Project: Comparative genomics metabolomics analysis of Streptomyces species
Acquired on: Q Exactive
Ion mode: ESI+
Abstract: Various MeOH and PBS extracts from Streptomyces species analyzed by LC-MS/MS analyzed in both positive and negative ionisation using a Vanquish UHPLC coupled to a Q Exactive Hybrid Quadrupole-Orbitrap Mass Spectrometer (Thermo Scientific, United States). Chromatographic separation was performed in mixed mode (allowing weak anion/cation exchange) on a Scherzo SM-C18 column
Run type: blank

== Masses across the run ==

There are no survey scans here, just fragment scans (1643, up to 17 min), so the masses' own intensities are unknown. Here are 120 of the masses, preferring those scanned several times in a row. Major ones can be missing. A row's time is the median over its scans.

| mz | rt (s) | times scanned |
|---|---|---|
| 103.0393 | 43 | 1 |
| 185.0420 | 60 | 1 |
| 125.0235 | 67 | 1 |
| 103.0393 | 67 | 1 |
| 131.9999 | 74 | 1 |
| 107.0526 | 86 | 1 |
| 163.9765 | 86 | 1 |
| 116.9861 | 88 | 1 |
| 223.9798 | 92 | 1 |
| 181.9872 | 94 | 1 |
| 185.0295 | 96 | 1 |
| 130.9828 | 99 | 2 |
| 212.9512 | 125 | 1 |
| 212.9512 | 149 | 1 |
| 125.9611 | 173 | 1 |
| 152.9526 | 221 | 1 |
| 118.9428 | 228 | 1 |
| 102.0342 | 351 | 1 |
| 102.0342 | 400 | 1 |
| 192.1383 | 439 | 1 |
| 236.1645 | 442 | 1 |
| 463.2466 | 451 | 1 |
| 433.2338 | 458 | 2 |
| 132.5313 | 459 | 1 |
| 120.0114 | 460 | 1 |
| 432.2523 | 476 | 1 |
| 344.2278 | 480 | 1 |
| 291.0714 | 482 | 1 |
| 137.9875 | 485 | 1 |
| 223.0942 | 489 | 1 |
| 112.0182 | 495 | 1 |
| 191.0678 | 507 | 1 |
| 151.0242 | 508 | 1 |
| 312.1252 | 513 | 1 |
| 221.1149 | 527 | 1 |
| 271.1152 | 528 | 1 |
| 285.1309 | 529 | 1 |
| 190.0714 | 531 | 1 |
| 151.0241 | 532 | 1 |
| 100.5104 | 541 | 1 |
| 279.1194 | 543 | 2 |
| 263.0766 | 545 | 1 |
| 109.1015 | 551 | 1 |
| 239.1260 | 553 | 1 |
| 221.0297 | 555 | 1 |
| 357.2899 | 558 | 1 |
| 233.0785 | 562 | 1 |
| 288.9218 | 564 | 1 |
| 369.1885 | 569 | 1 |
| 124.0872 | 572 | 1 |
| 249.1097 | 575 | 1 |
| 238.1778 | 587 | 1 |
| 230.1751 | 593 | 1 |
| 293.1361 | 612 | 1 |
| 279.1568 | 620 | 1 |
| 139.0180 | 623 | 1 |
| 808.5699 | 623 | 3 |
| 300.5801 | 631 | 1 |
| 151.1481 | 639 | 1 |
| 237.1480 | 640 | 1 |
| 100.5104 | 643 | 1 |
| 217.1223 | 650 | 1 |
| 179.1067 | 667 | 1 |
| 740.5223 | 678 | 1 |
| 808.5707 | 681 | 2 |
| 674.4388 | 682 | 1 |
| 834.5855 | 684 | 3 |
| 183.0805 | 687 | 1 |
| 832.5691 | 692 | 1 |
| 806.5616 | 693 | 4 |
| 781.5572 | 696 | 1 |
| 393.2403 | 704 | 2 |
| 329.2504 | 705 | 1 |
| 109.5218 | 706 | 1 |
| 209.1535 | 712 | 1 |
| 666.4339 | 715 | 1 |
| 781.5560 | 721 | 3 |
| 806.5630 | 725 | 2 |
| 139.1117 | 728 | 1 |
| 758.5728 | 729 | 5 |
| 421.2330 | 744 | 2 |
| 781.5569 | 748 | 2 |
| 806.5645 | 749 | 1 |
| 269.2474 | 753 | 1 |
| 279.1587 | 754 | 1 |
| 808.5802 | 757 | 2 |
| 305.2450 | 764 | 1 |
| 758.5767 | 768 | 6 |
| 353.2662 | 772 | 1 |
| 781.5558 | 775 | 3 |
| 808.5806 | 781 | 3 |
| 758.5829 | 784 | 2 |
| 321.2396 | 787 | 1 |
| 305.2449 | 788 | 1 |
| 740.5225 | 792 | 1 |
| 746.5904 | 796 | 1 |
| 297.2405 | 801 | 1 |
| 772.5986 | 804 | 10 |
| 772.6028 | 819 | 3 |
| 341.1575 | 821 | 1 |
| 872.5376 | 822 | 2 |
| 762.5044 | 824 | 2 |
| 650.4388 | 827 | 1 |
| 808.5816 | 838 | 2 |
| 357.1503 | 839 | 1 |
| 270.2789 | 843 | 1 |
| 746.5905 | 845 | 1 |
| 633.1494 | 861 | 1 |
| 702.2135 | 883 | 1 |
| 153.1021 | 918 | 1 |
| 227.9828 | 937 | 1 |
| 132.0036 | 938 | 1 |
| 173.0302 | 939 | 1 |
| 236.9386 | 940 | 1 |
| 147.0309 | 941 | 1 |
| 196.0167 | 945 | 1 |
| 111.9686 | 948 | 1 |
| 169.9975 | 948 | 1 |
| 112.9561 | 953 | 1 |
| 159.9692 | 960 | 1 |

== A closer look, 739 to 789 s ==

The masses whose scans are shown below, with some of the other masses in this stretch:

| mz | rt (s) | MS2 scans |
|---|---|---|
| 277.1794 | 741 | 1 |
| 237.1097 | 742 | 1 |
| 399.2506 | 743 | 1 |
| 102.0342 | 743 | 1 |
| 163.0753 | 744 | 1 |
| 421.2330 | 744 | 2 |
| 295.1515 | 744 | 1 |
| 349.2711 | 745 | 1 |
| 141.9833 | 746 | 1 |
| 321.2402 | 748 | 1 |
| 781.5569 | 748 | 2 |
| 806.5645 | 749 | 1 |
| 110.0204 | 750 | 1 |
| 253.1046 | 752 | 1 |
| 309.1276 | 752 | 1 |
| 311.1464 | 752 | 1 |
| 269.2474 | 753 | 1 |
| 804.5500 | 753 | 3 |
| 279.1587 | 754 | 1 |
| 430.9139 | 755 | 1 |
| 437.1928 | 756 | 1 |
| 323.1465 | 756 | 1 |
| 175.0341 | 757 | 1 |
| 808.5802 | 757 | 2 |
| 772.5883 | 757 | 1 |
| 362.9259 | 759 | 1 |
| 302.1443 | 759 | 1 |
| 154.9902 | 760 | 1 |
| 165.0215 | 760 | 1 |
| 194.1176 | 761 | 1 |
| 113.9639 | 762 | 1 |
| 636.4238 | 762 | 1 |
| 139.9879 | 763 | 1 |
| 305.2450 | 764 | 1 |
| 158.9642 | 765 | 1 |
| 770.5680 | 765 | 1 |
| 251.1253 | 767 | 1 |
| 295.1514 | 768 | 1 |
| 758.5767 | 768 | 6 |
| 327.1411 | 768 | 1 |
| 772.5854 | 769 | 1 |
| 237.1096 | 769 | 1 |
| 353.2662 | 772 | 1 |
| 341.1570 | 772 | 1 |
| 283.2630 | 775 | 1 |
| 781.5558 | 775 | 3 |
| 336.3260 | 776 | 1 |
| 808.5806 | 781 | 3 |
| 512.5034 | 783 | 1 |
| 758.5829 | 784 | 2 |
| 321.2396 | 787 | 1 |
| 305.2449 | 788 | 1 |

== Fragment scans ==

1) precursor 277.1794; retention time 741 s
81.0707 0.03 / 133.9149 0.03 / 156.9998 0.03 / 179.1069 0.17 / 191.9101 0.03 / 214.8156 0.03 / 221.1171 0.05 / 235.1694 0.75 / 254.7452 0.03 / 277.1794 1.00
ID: Likely formula C17H24O3 ([M+H]+, ion C17H25O3+).
Chance of each structure for C17H24O3 [M+H]+:
(3,6-ditert-butyl-2-formylphenyl) acetate, CC(=O)Oc1c(C(C)(C)C)ccc(C(C)(C)C)c1C=O: 9%
(2,6-ditert-butyl-4-formylphenyl) acetate, CC(=O)Oc1c(C(C)(C)C)cc(C=O)cc1C(C)(C)C: 4%
CC(=O)OC=C1C=C(C(C)(C)C)C(=O)C(C(C)(C)C)=C1: 3%
not listed: 84%
Peaks:
m/z 81.0707 C6H9+
m/z 179.1069 C11H15O2+ (loss of C6H10O)
m/z 235.1694 C15H23O2+ (loss of C2H2O)
m/z 277.1794 C17H25O3+ precursor

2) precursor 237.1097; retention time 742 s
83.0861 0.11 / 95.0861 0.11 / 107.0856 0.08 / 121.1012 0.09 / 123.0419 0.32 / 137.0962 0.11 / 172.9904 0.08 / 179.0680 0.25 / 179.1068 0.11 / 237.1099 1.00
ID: No formula scored well. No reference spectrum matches.

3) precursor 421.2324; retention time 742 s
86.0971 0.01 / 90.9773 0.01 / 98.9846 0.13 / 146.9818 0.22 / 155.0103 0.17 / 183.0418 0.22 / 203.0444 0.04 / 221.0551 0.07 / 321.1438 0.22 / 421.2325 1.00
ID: Likely Tri(butoxyethyl)phosphate, CCCCOCCOP(=O)(OCCOCCCC)OCCOCCCC (C18H39O7P, [M+Na]+). Class: Organic phosphoric acids and derivatives.
Chance of each structure for C18H39O7P [M+Na]+:
Tri(butoxyethyl)phosphate, CCCCOCCOP(=O)(OCCOCCCC)OCCOCCCC: 84%
tris[2-(2-methylpropoxy)ethyl] phosphate, CC(C)COCCOP(=O)(OCCOCC(C)C)OCCOCC(C)C: 3%
not listed: 13%
Peaks:
m/z 146.9818 C2H5NaO4P+
m/z 203.0444 C6H13NaO4P+
m/z 221.0551 C6H15NaO5P+
m/z 321.1438 C12H27NaO6P+
m/z 421.2325 C18H39NaO7P+ precursor

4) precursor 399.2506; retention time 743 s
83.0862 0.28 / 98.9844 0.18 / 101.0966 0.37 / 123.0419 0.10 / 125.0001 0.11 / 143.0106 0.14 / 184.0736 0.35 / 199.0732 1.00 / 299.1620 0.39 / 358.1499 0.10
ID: Comes out with scan 3, and together they fit one molecule, C18H39O7P, as [M+Na]+ there and [M+H]+ here. Without that clue: Ranked ion formulas (unconfirmed): C18H40O7P+, score 0.61; C23H36NaO4+, score 0.11. If right, neutral C18H39O7P, [M+H]+. If C18H40O7P+: peaks explained: 299.1620 C12H28O6P+, 199.0732 C6H16O5P+, 143.0106 C2H8O5P+, 125.0001 C2H6O4P+, 101.0966 C6H13O+, 98.9844 H4O4P+, 83.0862 C6H11+. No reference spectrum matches.

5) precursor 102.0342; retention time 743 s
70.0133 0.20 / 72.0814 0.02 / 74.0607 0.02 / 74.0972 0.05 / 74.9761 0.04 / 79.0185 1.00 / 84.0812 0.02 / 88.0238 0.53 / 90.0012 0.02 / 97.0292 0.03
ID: No formula scored well. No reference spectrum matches.

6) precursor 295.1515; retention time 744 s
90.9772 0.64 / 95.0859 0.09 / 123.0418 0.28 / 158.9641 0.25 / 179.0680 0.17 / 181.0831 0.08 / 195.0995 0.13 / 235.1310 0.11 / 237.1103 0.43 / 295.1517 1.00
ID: Tentative composition C14H24NaO5+.
Peaks:
m/z 95.0859 C7H11+
m/z 123.0418 C5H8NaO2+
m/z 179.0680 C8H12NaO3+
m/z 195.0995 C9H16NaO3+
m/z 235.1310 C12H20NaO3+ (loss of C2H4O2)
m/z 237.1103 C11H18NaO4+ (loss of C3H6O)
m/z 295.1517 C14H24NaO5+ precursor

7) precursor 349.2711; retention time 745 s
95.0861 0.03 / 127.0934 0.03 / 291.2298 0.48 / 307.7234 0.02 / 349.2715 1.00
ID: Tentative composition C20H38NaO3+.
Peaks:
m/z 95.0861 C7H11+
m/z 291.2298 C17H32NaO2+ (loss of C3H6O)
m/z 349.2715 C20H38NaO3+ precursor

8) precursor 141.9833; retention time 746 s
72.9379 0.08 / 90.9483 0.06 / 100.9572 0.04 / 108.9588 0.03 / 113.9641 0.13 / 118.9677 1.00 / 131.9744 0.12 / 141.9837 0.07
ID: Reads as inorganic or metal-containing ion.

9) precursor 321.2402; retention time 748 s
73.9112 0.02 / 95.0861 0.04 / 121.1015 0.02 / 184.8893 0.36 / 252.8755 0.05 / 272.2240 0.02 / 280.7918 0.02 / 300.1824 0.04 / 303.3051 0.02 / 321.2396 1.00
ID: Ion formula C18H34NaO3+; adduct and structure open. Another ion of the same compound would help confirm this.

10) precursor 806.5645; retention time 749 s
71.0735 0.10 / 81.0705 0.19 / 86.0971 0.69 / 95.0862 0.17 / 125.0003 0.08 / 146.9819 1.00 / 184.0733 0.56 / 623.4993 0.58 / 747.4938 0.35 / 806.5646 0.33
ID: Likely formula C44H82NO8P ([M+Na]+, ion C44H82NNaO8P+).
Peaks:
m/z 81.0705 C6H9+
m/z 86.0971 C5H12N+
m/z 95.0862 C7H11+
m/z 146.9819 C2H5NaO4P+
m/z 747.4938 C41H73NaO8P+ (loss of C3H9N)
m/z 806.5646 C44H82NNaO8P+ precursor

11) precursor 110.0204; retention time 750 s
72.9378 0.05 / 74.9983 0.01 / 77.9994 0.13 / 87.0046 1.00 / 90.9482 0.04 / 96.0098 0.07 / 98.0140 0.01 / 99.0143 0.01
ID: Reads as inorganic or metal-containing ion. This scan alone may not settle the call.

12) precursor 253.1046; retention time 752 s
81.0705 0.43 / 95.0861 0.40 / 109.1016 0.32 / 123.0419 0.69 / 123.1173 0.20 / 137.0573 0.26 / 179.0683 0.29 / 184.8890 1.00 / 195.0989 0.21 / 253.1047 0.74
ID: Likely formula C11H18O5 ([M+Na]+, ion C11H18NaO5+).
Peaks:
m/z 81.0705 C6H9+
m/z 95.0861 C7H11+
m/z 109.1016 C8H13+
m/z 123.0419 C5H8NaO2+
m/z 123.1173 C9H15+
m/z 137.0573 C6H10NaO2+
m/z 179.0683 C8H12NaO3+ (loss of C3H6O2)
m/z 253.1047 C11H18NaO5+ precursor

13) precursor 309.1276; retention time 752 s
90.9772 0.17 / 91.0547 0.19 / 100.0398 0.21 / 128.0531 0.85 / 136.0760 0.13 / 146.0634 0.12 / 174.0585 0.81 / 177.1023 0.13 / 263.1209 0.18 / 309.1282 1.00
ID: Likely benzylpenilloic acid, CC1(C)SC(CNC(=O)Cc2ccccc2)NC1C(=O)O (C15H20N2O3S, [M+H]+). Class: Carboxylic acids and derivatives.
Chance of each structure for C15H20N2O3S [M+H]+:
benzylpenilloic acid, CC1(C)SC(CNC(=O)Cc2ccccc2)NC1C(=O)O: 76%
not listed: 24%
Peaks:
m/z 91.0547 C7H7+ benzyl/tropylium
m/z 100.0398 C4H6NO2+
m/z 128.0531 C6H10NS+
m/z 136.0760 C8H10NO+ from *NC(=O)Cc1ccccc1
m/z 146.0634 C6H12NOS+
m/z 174.0585 C7H12NO2S+ from *CC1NC(C(=O)O)C(C)(C)S1
m/z 177.1023 C10H13N2O+
m/z 309.1282 C15H21N2O3S+ precursor

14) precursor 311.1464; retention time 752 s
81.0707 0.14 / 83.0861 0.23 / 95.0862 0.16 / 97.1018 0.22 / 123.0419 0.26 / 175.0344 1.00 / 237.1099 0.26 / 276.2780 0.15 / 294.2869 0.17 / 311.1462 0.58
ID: Tentative composition C14H24NaO6+. This scan alone may not settle the call.
Peaks:
m/z 81.0707 C6H9+
m/z 83.0861 C6H11+
m/z 95.0862 C7H11+
m/z 97.1018 C7H13+
m/z 123.0419 C5H8NaO2+
m/z 237.1099 C11H18NaO4+ (loss of C3H6O2)
m/z 311.1462 C14H24NaO6+ precursor

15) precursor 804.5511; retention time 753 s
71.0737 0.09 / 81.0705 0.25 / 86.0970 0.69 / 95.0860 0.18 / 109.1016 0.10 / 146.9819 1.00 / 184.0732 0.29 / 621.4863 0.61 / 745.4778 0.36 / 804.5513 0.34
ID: A weak lead: PC 36:4, C44H80NO8P, [M+Na]+.
Peaks:
m/z 81.0705 C6H9+
m/z 86.0970 C5H12N+
m/z 95.0860 C7H11+
m/z 109.1016 C8H13+
m/z 146.9819 C2H5NaO4P+
m/z 804.5513 C44H80NNaO8P+ precursor

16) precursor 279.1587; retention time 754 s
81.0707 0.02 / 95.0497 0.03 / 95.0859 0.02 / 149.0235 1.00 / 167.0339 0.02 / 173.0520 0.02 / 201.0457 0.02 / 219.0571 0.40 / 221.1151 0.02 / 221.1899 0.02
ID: Likely Dibutyl phthalate, CCCCOC(=O)c1ccccc1C(=O)OCCCC or a close isomer (C16H22O4, [M+H]+). Class: Benzene and substituted derivatives.
Peaks:
m/z 149.0235 C8H5O3+

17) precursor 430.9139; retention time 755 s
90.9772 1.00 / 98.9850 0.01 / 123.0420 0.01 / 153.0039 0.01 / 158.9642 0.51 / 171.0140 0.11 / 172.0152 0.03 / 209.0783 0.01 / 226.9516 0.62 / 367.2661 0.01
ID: Reads as salt cluster ion.

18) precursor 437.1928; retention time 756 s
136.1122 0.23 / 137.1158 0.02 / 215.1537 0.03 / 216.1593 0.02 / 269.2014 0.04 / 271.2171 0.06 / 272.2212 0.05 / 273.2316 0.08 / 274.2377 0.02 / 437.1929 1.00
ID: Tentative composition C24H30NaO6+. This scan alone may not settle the call.

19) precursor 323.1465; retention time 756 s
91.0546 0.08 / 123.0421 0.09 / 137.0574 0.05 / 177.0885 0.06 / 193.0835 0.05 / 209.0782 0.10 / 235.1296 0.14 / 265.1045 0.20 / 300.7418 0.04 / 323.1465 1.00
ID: Tentative composition C15H24NaO6+.

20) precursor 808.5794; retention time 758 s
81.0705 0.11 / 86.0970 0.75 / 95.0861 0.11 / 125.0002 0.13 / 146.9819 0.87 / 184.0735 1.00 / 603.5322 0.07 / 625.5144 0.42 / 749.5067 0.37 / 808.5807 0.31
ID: Tentative composition C44H84NNaO8P+. Class: Glycerophospholipids.
Peaks:
m/z 81.0705 C6H9+
m/z 86.0970 C5H12N+
m/z 95.0861 C7H11+
m/z 146.9819 C2H5NaO4P+
m/z 808.5807 C44H84NNaO8P+ precursor

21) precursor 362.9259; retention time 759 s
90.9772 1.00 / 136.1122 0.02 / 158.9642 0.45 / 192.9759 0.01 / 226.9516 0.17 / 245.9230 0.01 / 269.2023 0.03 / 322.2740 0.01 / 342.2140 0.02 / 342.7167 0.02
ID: Reads as salt cluster ion.

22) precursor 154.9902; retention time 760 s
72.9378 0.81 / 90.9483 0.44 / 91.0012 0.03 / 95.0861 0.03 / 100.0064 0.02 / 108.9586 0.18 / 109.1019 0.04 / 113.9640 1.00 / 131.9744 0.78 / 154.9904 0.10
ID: Reads as inorganic or metal-containing ion.

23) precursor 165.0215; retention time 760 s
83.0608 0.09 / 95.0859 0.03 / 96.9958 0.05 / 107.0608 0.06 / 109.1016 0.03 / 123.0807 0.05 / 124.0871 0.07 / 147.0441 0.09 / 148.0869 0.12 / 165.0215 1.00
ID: No formula scored well. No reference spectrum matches.

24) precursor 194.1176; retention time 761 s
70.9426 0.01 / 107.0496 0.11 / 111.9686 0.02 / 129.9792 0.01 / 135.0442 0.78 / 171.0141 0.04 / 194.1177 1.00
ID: Tentatively (4-carboxyphenyl)methyl-trimethylazanium, C[N+](C)(C)Cc1ccc(C(=O)O)cc1 or a related isomer (C11H16NO2, [M]+).
Chance of each structure for C11H16NO2 [M]+:
(4-carboxyphenyl)methyl-trimethylazanium, C[N+](C)(C)Cc1ccc(C(=O)O)cc1: 49%
(3-carboxyphenyl)methyl-trimethylazanium, C[N+](C)(C)Cc1cccc(C(=O)O)c1: 6%
not listed: 45%
Peaks:
m/z 107.0496 C7H7O+ (loss of C4H9NO)
m/z 135.0442 C8H7O2+ (loss of C3H9N)
m/z 194.1177 C11H16NO2+ precursor

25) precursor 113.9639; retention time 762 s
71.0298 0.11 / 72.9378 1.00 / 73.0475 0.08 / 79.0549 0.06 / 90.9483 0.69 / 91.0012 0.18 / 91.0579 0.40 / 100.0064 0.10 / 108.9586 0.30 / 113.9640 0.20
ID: Likely iron adduct ion: FeC2H4NO+.

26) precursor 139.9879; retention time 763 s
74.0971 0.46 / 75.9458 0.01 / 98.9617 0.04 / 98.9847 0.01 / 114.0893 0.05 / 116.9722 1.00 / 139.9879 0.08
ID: Reads as inorganic or metal-containing ion. This scan alone may not settle the call.

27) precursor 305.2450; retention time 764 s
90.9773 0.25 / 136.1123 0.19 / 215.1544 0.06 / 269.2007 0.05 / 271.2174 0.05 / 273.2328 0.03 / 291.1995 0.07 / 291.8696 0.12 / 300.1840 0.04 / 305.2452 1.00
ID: Ion formula C18H34NaO2+; adduct and structure open. Another ion of the same compound would help confirm this.

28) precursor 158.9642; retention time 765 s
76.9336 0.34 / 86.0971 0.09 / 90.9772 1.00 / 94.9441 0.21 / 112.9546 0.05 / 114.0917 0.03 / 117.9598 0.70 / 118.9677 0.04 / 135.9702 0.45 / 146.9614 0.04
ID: Reads as salt cluster ion.

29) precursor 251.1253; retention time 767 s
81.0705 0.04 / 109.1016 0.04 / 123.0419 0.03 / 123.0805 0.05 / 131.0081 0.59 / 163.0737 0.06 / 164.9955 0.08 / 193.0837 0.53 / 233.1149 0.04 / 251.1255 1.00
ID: Ion formula C12H20NaO4+; adduct and structure open.

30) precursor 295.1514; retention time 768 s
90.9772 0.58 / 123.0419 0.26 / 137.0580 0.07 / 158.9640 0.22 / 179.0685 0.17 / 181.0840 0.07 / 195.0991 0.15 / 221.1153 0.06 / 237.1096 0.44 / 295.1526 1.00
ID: Tentative composition C14H24NaO5+.

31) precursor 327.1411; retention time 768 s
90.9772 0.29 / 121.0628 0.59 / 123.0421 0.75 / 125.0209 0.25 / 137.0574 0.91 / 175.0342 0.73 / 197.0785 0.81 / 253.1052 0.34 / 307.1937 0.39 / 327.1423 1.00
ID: Likely formula C14H24O7 ([M+Na]+, ion C14H24NaO7+).
Peaks:
m/z 121.0628 C6H10NaO+
m/z 123.0421 C5H8NaO2+
m/z 125.0209 C4H6NaO3+
m/z 137.0574 C6H10NaO2+
m/z 197.0785 C8H14NaO4+
m/z 253.1052 C11H18NaO5+ (loss of C3H6O2)
m/z 327.1423 C14H24NaO7+ precursor

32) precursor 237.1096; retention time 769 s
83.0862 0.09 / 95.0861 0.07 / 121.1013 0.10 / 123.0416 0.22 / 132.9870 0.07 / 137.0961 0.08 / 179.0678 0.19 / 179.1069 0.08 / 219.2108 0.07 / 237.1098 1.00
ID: Likely formula C11H18O4 ([M+Na]+, ion C11H18NaO4+). This scan alone may not settle the call.
Peaks:
m/z 83.0862 C6H11+
m/z 95.0861 C7H11+
m/z 121.1013 C9H13+
m/z 123.0416 C5H8NaO2+
m/z 137.0961 C9H13O+
m/z 179.0678 C8H12NaO3+ (loss of C3H6O)
m/z 179.1069 C11H15O2+
m/z 237.1098 C11H18NaO4+ precursor

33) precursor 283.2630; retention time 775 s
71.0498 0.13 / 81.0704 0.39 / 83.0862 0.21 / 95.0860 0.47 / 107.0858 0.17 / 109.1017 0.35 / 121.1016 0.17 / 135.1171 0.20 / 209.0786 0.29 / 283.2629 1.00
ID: Likely formula C18H34O2 ([M+H]+, ion C18H35O2+).
Peaks:
m/z 71.0498 C4H7O+
m/z 81.0704 C6H9+
m/z 83.0862 C6H11+
m/z 95.0860 C7H11+
m/z 107.0858 C8H11+
m/z 109.1017 C8H13+
m/z 121.1016 C9H13+
m/z 135.1171 C10H15+
m/z 283.2629 C18H35O2+ precursor

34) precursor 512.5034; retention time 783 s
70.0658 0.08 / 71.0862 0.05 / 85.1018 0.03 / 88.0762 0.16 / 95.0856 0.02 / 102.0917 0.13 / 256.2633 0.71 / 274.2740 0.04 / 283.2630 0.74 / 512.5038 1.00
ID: Ion formula C32H66NO3+; adduct and structure open.

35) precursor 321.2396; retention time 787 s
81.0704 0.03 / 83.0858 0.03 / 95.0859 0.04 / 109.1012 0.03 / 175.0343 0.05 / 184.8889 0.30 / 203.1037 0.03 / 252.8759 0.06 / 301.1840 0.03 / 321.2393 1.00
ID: No formula scored well. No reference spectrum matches.

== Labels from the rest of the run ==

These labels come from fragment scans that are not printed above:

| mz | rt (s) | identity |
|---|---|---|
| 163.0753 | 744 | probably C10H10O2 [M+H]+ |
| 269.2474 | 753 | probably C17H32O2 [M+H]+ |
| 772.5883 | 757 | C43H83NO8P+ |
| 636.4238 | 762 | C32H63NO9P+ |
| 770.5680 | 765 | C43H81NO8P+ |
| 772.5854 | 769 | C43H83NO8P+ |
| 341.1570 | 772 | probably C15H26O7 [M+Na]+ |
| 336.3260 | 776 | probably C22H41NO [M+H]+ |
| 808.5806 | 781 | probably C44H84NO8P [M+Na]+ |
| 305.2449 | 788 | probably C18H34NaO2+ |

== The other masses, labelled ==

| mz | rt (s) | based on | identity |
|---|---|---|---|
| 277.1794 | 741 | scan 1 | probably C17H24O3 [M+H]+ |
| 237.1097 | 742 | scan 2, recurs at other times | unassigned (perhaps background, or a peak's tail) |
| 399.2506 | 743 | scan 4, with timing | probably [M+H]+ of the molecule that gives 421.2330 (likely Tri(butoxyethyl)phosphate), usually a lab contaminant |
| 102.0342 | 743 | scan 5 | unassigned |
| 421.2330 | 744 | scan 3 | likely Tri(butoxyethyl)phosphate, C18H39O7P [M+Na]+, usually a lab contaminant |
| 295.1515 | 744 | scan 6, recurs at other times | tentatively C14H24NaO5+ (perhaps background, or a peak's tail) |
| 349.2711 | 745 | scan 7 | tentatively C20H38NaO3+ |
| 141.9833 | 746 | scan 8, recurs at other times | probably an inorganic or metal-containing ion (perhaps background, or a peak's tail) |
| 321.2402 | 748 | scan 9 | probably C18H34NaO3+ |
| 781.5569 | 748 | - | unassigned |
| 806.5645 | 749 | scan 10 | probably C44H82NO8P [M+Na]+ |
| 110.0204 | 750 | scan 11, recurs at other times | probably an inorganic or metal-containing ion (perhaps background, or a peak's tail) |
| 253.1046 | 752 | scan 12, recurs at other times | probably C11H18O5 [M+Na]+ (perhaps background, or a peak's tail) |
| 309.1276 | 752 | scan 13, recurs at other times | likely benzylpenilloic acid, C15H20N2O3S [M+H]+ (perhaps background, or a peak's tail) |
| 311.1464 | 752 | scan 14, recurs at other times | tentatively C14H24NaO6+ (perhaps background, or a peak's tail) |
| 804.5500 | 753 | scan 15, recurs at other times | tentatively PC 36:4, C44H80NO8P [M+Na]+ (perhaps background, or a peak's tail) |
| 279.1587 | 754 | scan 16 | likely Dibutyl phthalate or an isomer, C16H22O4 [M+H]+, usually a lab contaminant |
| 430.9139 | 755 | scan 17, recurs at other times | probably a salt cluster ion (perhaps background, or a peak's tail) |
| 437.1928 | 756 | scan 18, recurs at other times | tentatively C24H30NaO6+ (perhaps background, or a peak's tail) |
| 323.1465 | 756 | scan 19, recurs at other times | tentatively C15H24NaO6+ (perhaps background, or a peak's tail) |
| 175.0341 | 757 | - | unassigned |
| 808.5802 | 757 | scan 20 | tentatively C44H84NNaO8P+ |
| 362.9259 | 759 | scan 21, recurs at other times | probably a salt cluster ion (perhaps background, or a peak's tail) |
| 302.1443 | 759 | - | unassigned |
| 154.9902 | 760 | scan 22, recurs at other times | probably an inorganic or metal-containing ion (perhaps background, or a peak's tail) |
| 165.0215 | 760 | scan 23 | unassigned |
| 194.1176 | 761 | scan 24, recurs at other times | tentatively (4-carboxyphenyl)methyl-trimethylazanium or an isomer, C11H16NO2 [M]+, usually a lab contaminant (perhaps background, or a peak's tail) |
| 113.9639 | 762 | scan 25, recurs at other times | probably an iron adduct ion (perhaps background, or a peak's tail) |
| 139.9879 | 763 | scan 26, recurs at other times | probably an inorganic or metal-containing ion (perhaps background, or a peak's tail) |
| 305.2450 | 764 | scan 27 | probably C18H34NaO2+ |
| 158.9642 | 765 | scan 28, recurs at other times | probably a salt cluster ion (perhaps background, or a peak's tail) |
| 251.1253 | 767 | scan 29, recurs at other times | probably C12H20NaO4+ (perhaps background, or a peak's tail) |
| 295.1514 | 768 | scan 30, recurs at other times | tentatively C14H24NaO5+ (perhaps background, or a peak's tail) |
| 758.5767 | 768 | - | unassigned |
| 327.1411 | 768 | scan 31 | probably C14H24O7 [M+Na]+ |
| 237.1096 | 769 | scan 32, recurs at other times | probably C11H18O4 [M+Na]+ (perhaps background, or a peak's tail) |
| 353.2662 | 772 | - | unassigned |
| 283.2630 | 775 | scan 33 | probably C18H34O2 [M+H]+ |
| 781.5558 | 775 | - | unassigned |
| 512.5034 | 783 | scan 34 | probably C32H66NO3+ |
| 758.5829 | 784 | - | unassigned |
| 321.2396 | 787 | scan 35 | unassigned |

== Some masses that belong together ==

- At 744 s, 2 masses probably come from one molecule, likely Tri(butoxyethyl)phosphate (C18H39O7P), usually a lab contaminant: 421.2330 [M+Na]+ and 399.2506 [M+H]+.